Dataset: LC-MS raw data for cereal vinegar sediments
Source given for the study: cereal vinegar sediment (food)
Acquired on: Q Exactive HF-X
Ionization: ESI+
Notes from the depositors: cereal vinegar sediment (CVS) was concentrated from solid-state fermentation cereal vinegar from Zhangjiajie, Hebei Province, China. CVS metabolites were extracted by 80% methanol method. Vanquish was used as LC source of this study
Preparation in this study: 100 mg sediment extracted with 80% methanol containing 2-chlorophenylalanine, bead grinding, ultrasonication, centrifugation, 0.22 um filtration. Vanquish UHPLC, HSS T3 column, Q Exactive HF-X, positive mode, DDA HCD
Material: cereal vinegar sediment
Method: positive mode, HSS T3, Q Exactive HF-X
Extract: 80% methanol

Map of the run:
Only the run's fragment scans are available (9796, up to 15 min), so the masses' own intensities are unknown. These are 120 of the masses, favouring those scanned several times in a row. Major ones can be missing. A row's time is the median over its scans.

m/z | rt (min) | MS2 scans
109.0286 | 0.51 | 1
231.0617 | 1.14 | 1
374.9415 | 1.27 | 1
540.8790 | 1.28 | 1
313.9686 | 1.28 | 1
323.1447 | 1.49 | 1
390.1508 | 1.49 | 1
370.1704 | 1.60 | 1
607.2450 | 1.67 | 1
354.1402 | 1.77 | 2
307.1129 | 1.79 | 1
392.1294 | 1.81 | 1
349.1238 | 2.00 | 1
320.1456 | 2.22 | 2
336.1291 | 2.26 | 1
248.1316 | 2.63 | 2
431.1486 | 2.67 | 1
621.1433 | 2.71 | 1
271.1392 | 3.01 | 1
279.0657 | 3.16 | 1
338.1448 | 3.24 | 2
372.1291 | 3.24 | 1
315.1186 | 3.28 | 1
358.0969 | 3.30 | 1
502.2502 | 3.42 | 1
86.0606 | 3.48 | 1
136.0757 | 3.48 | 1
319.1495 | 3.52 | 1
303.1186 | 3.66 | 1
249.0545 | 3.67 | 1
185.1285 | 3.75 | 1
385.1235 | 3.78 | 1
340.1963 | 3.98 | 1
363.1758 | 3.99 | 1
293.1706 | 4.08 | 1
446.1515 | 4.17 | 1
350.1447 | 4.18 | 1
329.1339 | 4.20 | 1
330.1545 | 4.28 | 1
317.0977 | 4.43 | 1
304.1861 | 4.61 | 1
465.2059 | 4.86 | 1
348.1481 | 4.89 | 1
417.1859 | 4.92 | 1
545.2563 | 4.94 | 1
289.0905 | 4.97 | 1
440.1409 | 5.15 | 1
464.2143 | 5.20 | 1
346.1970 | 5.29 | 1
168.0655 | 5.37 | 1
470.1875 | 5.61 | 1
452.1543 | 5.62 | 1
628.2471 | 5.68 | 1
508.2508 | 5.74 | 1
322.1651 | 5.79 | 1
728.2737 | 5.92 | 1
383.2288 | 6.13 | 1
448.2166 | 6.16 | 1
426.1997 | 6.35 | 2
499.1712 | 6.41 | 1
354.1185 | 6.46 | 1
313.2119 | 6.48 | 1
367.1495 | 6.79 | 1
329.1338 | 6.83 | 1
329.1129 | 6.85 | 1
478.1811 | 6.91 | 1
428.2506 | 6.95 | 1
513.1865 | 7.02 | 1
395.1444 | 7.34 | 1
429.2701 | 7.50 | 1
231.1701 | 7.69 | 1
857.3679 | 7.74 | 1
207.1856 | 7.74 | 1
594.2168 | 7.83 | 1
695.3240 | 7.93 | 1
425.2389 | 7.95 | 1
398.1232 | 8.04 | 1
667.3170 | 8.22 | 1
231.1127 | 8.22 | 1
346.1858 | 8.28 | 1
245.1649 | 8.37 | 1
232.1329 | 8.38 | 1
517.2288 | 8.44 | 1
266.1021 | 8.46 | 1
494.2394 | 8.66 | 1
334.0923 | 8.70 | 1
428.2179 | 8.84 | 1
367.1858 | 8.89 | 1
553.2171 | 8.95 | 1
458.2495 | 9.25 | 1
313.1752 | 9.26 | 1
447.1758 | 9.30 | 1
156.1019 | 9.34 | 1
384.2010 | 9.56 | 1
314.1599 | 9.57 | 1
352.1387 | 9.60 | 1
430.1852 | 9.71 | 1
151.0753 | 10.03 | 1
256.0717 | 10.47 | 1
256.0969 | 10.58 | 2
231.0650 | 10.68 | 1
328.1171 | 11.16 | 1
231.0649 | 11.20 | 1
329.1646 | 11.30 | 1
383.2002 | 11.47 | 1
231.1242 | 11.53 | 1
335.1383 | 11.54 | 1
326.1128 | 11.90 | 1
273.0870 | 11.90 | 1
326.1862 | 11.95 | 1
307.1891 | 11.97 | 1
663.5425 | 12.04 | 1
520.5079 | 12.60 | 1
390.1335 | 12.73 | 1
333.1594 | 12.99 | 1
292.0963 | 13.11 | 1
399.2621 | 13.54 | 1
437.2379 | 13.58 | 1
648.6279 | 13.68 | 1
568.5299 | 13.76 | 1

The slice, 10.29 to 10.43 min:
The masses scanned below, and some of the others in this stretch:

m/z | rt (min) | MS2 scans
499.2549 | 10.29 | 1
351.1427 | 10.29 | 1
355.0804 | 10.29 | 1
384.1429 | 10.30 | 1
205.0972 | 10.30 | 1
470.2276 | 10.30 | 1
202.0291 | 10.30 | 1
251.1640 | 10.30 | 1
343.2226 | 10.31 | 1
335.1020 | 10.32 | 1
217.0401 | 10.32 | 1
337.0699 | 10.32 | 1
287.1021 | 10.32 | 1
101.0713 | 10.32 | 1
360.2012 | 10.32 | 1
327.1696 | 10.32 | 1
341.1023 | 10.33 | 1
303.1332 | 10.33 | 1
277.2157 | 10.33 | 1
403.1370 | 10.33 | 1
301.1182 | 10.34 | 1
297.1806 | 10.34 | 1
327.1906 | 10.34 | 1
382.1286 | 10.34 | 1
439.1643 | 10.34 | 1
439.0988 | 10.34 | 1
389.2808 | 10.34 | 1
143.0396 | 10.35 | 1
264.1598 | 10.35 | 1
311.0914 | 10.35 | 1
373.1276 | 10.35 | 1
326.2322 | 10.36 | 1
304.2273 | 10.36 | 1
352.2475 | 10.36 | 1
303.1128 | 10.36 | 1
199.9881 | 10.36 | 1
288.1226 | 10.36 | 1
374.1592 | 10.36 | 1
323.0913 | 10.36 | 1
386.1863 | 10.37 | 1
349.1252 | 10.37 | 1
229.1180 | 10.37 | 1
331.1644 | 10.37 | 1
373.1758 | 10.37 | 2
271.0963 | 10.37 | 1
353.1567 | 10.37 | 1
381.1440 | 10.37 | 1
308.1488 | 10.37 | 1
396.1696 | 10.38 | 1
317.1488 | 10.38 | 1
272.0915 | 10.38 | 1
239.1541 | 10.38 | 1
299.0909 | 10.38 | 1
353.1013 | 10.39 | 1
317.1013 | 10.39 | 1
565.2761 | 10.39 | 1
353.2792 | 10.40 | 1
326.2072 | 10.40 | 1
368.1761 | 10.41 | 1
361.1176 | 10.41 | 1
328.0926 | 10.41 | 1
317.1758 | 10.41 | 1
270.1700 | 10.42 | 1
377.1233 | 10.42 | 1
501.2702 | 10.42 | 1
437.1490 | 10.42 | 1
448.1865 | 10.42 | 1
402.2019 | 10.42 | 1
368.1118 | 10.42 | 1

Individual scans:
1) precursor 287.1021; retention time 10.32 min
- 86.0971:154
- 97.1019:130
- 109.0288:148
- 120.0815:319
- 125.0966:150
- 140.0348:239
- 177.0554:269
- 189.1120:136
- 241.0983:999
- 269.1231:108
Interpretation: C15H15N2O4+ fits the precursor's mass; [M+H]+ of C15H14N2O4. Structure not assigned.
Peak assignments: 241.0983: C14H13N2O2+ | 177.0554: C10H9O3+ | 140.0348: C6H6NO3+ | 120.0815: C8H10N+ | 109.0288: C6H5O2+

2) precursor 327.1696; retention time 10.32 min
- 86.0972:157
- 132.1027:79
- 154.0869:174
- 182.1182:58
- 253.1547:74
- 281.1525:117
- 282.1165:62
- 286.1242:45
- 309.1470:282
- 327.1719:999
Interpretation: Low-mass fragments fit 154.0869 C8H12NO2+, 132.1027 C6H14NO2+, 86.0972 C5H12N+. Often a marker: 86.0972 (leucine or isoleucine immonium); isomers are possible. No formula scored well. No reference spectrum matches.

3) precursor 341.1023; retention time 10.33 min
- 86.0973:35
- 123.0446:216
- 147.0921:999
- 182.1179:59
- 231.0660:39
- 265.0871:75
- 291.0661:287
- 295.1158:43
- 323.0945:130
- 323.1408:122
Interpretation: Best ion formula, uncertain: C19H17O6+. This scan alone may not settle the call. Some main peaks are unassigned, so the spectrum may be mixed.

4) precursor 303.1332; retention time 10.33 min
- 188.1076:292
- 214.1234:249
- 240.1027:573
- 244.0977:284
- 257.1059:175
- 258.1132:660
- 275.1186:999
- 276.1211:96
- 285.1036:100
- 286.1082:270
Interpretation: Composition C16H19N2O4+; not identified further. Estimated probability 0.94.
Peak assignments: 286.1082: C16H16NO4+ | 258.1132: C15H16NO3+ | 257.1059: C15H15NO3+• | 244.0977: C14H14NO3+ | 240.1027: C15H14NO2+ | 214.1234: C14H16NO+ | 188.1076: C12H14NO+

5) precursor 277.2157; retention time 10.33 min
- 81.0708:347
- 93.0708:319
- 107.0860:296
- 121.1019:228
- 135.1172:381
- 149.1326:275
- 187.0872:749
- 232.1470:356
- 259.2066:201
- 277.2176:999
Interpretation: Neutral losses: H2O to 259.2066. Low-mass fragments fit 149.1326 C11H17+, 135.1172 C10H15+, 121.1019 C9H13+, 107.0860 C8H11+, 93.0708 C7H9+, 81.0708 C6H9+. No formula scored well. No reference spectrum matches.

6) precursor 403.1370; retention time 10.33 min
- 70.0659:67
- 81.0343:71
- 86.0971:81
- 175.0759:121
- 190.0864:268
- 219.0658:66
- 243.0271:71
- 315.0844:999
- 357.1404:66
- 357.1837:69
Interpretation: Low-mass fragments fit 86.0971 C5H12N+, 81.0343 C5H5O+, 70.0659 C4H8N+. No formula scored well. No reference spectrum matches.

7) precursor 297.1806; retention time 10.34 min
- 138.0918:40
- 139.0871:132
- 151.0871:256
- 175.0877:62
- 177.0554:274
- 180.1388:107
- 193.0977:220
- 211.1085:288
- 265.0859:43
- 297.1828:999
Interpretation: Ion C15H25N2O4+, likely [M+H]+ of C15H24N2O4; structure open. Estimated probability 0.85.
Peak assignments: 297.1828: C15H25N2O4+ (precursor) | 211.1085: C10H15N2O3+ | 193.0977: C10H13N2O2+ | 180.1388: C11H18NO+ | 151.0871: C8H11N2O+ | 139.0871: C7H11N2O+ | 138.0918: C8H12NO+

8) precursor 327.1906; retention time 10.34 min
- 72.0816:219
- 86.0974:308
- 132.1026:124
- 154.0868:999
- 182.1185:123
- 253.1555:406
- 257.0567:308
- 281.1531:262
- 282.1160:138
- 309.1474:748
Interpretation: Best ion formula, uncertain: C16H27N2O5+. Estimated probability 0.56.
Peak assignments: 253.1555: C13H21N2O3+ | 182.1185: C10H16NO2+ | 154.0868: C8H12NO2+ | 132.1026: C6H14NO2+ | 86.0974: C5H12N+ | 72.0816: C4H10N+

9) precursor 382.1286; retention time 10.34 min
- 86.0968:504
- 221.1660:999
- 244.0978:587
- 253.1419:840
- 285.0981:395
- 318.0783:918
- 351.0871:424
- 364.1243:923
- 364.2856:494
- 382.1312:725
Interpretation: Neutral losses: CH5N to 351.0871. Low-mass fragments fit 86.0968 C5H12N+. Often a marker: 86.0968 (leucine or isoleucine immonium); isomers are possible. No formula scored well. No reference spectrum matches.

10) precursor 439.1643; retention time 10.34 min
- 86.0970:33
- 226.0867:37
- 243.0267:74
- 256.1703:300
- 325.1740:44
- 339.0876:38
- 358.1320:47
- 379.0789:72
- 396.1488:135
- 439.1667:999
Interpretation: Low-mass fragments fit 86.0970 C5H12N+. No formula scored well. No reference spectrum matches.

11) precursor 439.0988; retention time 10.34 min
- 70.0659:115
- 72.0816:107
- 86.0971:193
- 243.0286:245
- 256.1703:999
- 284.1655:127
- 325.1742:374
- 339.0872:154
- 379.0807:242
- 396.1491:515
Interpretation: Neutral losses: C2H4O2 to 379.0807. Low-mass fragments fit 86.0971 C5H12N+, 72.0816 C4H10N+, 70.0659 C4H8N+. Often a marker: 86.0971 (leucine or isoleucine immonium); isomers are possible. No formula scored well. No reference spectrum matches.

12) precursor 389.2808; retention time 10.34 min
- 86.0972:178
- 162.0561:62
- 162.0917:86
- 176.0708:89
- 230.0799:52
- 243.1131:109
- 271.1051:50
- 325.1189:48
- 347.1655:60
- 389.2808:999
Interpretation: Low-mass fragments fit 86.0972 C5H12N+. Often a marker: 86.0972 (leucine or isoleucine immonium); isomers are possible. Formula candidates: C23H37N2O3+ 0.14. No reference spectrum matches.

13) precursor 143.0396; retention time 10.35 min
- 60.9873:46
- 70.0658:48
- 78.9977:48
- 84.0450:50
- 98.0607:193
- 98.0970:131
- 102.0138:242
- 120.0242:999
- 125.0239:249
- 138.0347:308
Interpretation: Low-mass fragments fit 98.0607 C5H8NO+, 84.0450 C4H6NO+. No formula scored well. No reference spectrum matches.

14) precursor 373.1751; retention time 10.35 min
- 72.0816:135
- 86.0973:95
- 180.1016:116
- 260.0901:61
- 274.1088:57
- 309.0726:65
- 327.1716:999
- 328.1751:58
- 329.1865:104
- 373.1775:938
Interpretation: Ion C20H25N2O5+, likely [M+H]+ of C20H24N2O5; structure open. Estimated probability 0.80.
Peak assignments: 373.1775: C20H25N2O5+ (precursor) | 329.1865: C19H25N2O3+ | 327.1716: C19H23N2O3+ | 274.1088: C15H16NO4+ | 86.0973: C5H12N+ | 72.0816: C4H10N+

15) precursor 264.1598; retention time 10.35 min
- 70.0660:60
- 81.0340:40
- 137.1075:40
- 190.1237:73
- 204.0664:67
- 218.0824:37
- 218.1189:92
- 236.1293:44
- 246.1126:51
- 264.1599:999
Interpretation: Ion C15H22NO3+, likely [M+H]+ of C15H21NO3; structure open. Estimated probability 0.77.
Peak assignments: 264.1599: C15H22NO3+ (precursor) | 236.1293: C13H18NO3+ | 218.1189: C13H16NO2+ | 190.1237: C12H16NO+ | 81.0340: C5H5O+ | 70.0660: C4H8N+

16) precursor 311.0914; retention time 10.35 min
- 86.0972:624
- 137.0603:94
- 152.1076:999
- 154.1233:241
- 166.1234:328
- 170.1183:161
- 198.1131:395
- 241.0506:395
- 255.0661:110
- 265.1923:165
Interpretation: Low-mass fragments fit 170.1183 C9H16NO2+, 166.1234 C10H16NO+, 154.1233 C9H16NO+, 152.1076 C9H14NO+, 86.0972 C5H12N+. Often a marker: 86.0972 (leucine or isoleucine immonium); isomers are possible. No formula scored well. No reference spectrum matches.

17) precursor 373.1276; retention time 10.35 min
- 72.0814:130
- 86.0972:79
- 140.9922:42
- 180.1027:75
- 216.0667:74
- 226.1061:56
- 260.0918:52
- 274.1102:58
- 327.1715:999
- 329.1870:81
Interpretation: Low-mass fragments fit 86.0972 C5H12N+, 72.0814 C4H10N+. No formula scored well. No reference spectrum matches.

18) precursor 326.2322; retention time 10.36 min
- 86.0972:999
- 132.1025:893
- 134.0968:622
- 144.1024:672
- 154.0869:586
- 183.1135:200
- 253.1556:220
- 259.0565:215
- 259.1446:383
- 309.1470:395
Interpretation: Ion C18H32NO4+, likely [M+H]+ of C18H31NO4; structure open. Estimated probability 0.86. Class: Carboxylic acids and derivatives.
Peak assignments: 154.0869: C8H12NO2+ | 144.1024: C7H14NO2+ | 134.0968: C9H12N+ | 132.1025: C6H14NO2+ | 86.0972: C5H12N+

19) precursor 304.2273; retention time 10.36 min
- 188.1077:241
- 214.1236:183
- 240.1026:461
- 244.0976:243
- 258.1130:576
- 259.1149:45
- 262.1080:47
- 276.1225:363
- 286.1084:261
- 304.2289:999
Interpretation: Reads as calcium adduct ion (CaC13H34N3O2+). Estimated probability 0.57.

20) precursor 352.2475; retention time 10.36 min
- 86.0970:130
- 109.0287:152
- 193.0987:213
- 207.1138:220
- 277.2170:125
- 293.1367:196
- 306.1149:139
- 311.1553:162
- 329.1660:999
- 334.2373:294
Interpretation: Best ion formula, uncertain: C20H34NO4+. Some main peaks are unassigned, so the spectrum may be mixed.

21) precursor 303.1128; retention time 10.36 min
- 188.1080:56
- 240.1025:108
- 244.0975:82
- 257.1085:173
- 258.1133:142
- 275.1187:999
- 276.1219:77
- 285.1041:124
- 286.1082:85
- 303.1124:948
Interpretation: Best ion formula, uncertain: C19H15N2O2+. Estimated probability 0.82.
Peak assignments: 303.1124: C19H15N2O2+ (precursor) | 285.1041: C19H13N2O+ | 275.1187: C18H15N2O+ | 257.1085: C18H13N2+

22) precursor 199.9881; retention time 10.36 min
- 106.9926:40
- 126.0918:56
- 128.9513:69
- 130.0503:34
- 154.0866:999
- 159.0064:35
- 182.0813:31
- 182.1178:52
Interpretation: No formula scored well. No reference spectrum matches.

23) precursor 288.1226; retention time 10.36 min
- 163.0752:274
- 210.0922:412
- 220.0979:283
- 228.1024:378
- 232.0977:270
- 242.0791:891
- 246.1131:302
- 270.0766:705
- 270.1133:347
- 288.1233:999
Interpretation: Best ion formula, uncertain: C16H18NO4+. Estimated probability 0.84.
Peak assignments: 288.1233: C16H18NO4+ (precursor) | 270.1133: C16H16NO3+ | 246.1131: C14H16NO3+ | 232.0977: C13H14NO3+ | 228.1024: C14H14NO2+ | 220.0979: C12H14NO3+ | 210.0922: C14H12NO+ | 163.0752: C10H11O2+

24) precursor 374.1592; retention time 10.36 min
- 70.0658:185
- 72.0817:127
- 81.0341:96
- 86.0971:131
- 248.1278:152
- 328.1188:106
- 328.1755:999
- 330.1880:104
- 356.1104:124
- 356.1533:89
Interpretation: Neutral losses: C2H6O to 328.1188. Low-mass fragments fit 86.0971 C5H12N+, 81.0341 C5H5O+, 72.0817 C4H10N+, 70.0658 C4H8N+. Often a marker: 70.0658 (proline immonium); isomers are possible. No formula scored well. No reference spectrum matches.

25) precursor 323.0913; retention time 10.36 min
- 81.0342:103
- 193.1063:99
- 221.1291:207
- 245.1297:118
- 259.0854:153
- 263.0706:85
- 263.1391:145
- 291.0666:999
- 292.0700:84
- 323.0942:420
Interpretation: Best ion formula, uncertain: C19H15O5+. Estimated probability 0.52.
Peak assignments: 323.0942: C19H15O5+ (precursor) | 291.0666: C18H11O4+ | 263.0706: C17H11O3+ | 81.0342: C5H5O+

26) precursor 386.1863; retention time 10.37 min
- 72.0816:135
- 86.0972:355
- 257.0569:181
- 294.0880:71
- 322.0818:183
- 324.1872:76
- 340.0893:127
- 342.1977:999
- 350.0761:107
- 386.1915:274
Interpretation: Neutral losses: CO2 to 342.1977. Low-mass fragments fit 86.0972 C5H12N+, 72.0816 C4H10N+. Often a marker: 86.0972 (leucine or isoleucine immonium); isomers are possible. Formula candidates: C24H24N3O2+ 0.12. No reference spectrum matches.

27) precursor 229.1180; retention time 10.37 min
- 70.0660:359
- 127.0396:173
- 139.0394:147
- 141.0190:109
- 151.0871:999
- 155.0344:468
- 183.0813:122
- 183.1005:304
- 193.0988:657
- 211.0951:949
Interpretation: Ion C10H17N2O4+, likely [M+H]+ of C10H16N2O4; structure open. Estimated probability 0.92. Class: Diazines. This scan alone may not settle the call.
Peak assignments: 193.0988: C10H13N2O2+ | 155.0344: C7H7O4+ | 151.0871: C8H11N2O+ | 141.0190: C6H5O4+ | 139.0394: C7H7O3+ | 127.0396: C6H7O3+ | 70.0660: C4H8N+

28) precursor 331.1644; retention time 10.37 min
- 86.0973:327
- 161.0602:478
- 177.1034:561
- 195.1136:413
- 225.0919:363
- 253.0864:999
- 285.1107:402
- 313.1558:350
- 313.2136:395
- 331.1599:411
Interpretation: Reads as metal adduct ion. Estimated probability 0.51.

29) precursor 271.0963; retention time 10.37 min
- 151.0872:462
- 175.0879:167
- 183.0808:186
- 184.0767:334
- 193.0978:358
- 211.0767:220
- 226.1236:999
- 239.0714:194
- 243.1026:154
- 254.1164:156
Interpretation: Neutral losses: CO to 243.1026, CH4O to 239.0714, C2H4O2 to 211.0767. Low-mass fragments fit 151.0872 C8H11N2O+. No formula scored well. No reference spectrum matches.

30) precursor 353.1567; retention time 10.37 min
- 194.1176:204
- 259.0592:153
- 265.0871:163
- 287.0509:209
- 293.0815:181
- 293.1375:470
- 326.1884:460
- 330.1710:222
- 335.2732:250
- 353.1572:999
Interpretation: Neutral losses: C2H4O2 to 293.1375. No formula scored well. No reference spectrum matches.

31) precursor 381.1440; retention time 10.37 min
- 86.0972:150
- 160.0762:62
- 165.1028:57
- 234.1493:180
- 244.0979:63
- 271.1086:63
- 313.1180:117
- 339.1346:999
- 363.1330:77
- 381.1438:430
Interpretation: Best ion formula, uncertain: C21H21N2O5+. Estimated probability 0.67.
Peak assignments: 381.1438: C21H21N2O5+ (precursor) | 339.1346: C19H19N2O4+ | 271.1086: C15H15N2O3+ | 244.0979: C14H14NO3+ | 165.1028: C9H13N2O+ | 160.0762: C10H10NO+ | 86.0972: C5H12N+

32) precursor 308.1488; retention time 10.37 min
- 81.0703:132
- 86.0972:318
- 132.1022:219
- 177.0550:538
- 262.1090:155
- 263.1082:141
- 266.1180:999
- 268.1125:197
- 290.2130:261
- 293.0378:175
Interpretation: Ion C16H22NO5+, likely [M+H]+ of C16H21NO5; structure open.

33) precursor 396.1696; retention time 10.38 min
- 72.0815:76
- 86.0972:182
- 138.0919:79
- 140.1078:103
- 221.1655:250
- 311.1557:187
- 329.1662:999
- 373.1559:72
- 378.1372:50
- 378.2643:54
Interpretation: Low-mass fragments fit 140.1078 C8H14NO+, 138.0919 C8H12NO+, 86.0972 C5H12N+, 72.0815 C4H10N+. Often a marker: 86.0972 (leucine or isoleucine immonium); isomers are possible. No formula scored well. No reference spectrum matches.

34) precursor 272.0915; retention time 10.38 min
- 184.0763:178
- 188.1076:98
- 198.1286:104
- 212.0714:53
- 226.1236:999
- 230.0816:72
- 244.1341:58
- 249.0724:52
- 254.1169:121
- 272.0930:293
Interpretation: Best ion formula, uncertain: C15H14NO4+. Some main peaks are unassigned, so the spectrum may be mixed.

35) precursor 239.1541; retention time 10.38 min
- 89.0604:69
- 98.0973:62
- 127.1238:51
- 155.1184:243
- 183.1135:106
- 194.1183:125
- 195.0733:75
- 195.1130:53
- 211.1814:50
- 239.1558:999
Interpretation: Low-mass fragments fit 98.0973 C6H12N+, 89.0604 C4H9O2+. Often a marker: 89.0604 (polyethylene glycol unit); isomers are possible. No formula scored well. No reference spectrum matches.

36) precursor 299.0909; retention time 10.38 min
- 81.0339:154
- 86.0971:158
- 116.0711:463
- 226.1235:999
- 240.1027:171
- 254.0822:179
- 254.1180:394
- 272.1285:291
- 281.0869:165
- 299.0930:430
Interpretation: Low-mass fragments fit 116.0711 C5H10NO2+, 86.0971 C5H12N+, 81.0339 C5H5O+. Often a marker: 86.0971 (leucine or isoleucine immonium); isomers are possible. No formula scored well. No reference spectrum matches.

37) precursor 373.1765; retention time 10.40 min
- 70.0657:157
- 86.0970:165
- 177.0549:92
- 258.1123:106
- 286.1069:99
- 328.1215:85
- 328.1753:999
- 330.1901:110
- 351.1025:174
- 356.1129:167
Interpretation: Best ion formula, uncertain: C20H25N2O5+. This scan alone may not settle the call.

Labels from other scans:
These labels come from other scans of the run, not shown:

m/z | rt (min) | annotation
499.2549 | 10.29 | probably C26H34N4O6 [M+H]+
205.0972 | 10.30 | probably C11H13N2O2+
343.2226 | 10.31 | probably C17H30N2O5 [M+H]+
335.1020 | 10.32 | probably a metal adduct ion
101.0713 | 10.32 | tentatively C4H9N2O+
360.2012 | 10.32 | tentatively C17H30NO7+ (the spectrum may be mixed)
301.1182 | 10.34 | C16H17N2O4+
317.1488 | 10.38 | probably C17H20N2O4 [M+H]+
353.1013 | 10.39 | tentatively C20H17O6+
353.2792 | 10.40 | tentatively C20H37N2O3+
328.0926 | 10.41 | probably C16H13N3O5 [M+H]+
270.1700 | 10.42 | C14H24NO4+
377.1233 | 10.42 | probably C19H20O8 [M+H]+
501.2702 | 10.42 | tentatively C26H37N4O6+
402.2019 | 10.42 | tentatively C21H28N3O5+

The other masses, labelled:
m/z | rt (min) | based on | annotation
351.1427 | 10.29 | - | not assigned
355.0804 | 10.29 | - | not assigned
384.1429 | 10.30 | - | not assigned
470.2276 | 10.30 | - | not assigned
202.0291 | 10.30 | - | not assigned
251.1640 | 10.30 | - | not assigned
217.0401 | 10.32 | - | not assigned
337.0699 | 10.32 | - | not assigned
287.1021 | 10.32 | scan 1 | probably C15H14N2O4 [M+H]+
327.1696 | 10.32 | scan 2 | not assigned
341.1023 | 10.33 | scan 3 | tentatively C19H17O6+ (the spectrum may be mixed)
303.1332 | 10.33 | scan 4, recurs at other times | C16H19N2O4+ (perhaps background, or a peak's tail)
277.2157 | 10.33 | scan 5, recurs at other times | not assigned (perhaps background, or a peak's tail)
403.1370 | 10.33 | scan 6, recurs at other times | not assigned (perhaps background, or a peak's tail)
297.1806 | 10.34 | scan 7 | probably C15H24N2O4 [M+H]+
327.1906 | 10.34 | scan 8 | tentatively C16H27N2O5+
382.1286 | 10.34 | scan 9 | not assigned
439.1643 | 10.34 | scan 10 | not assigned
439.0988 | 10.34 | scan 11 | not assigned
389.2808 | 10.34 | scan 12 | not assigned
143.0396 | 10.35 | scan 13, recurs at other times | not assigned (perhaps background, or a peak's tail)
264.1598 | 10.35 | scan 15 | probably C15H21NO3 [M+H]+
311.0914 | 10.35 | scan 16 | not assigned
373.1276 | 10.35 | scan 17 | not assigned
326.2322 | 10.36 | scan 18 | probably C18H31NO4 [M+H]+
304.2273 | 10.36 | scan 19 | probably a calcium adduct ion
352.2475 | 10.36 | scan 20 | tentatively C20H34NO4+ (the spectrum may be mixed)
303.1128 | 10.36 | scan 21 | tentatively C19H15N2O2+
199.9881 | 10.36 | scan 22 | not assigned
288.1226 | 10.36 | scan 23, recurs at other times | tentatively C16H18NO4+ (perhaps background, or a peak's tail)
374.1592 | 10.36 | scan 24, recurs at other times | not assigned (perhaps background, or a peak's tail)
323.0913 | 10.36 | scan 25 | tentatively C19H15O5+
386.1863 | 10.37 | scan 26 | not assigned
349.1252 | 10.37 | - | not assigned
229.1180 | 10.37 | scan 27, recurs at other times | probably C10H16N2O4 [M+H]+ (perhaps background, or a peak's tail)
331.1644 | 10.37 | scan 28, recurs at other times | probably a metal adduct ion (perhaps background, or a peak's tail)
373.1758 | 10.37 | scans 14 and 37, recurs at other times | probably C20H24N2O5 [M+H]+ (perhaps background, or a peak's tail)
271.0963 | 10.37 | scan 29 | not assigned
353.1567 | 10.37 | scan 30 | not assigned
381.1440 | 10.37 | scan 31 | tentatively C21H21N2O5+
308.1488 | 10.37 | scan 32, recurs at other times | probably C16H21NO5 [M+H]+ (perhaps background, or a peak's tail)
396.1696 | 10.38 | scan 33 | not assigned
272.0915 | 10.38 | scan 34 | tentatively C15H14NO4+ (the spectrum may be mixed)
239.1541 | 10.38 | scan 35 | not assigned
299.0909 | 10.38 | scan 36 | not assigned
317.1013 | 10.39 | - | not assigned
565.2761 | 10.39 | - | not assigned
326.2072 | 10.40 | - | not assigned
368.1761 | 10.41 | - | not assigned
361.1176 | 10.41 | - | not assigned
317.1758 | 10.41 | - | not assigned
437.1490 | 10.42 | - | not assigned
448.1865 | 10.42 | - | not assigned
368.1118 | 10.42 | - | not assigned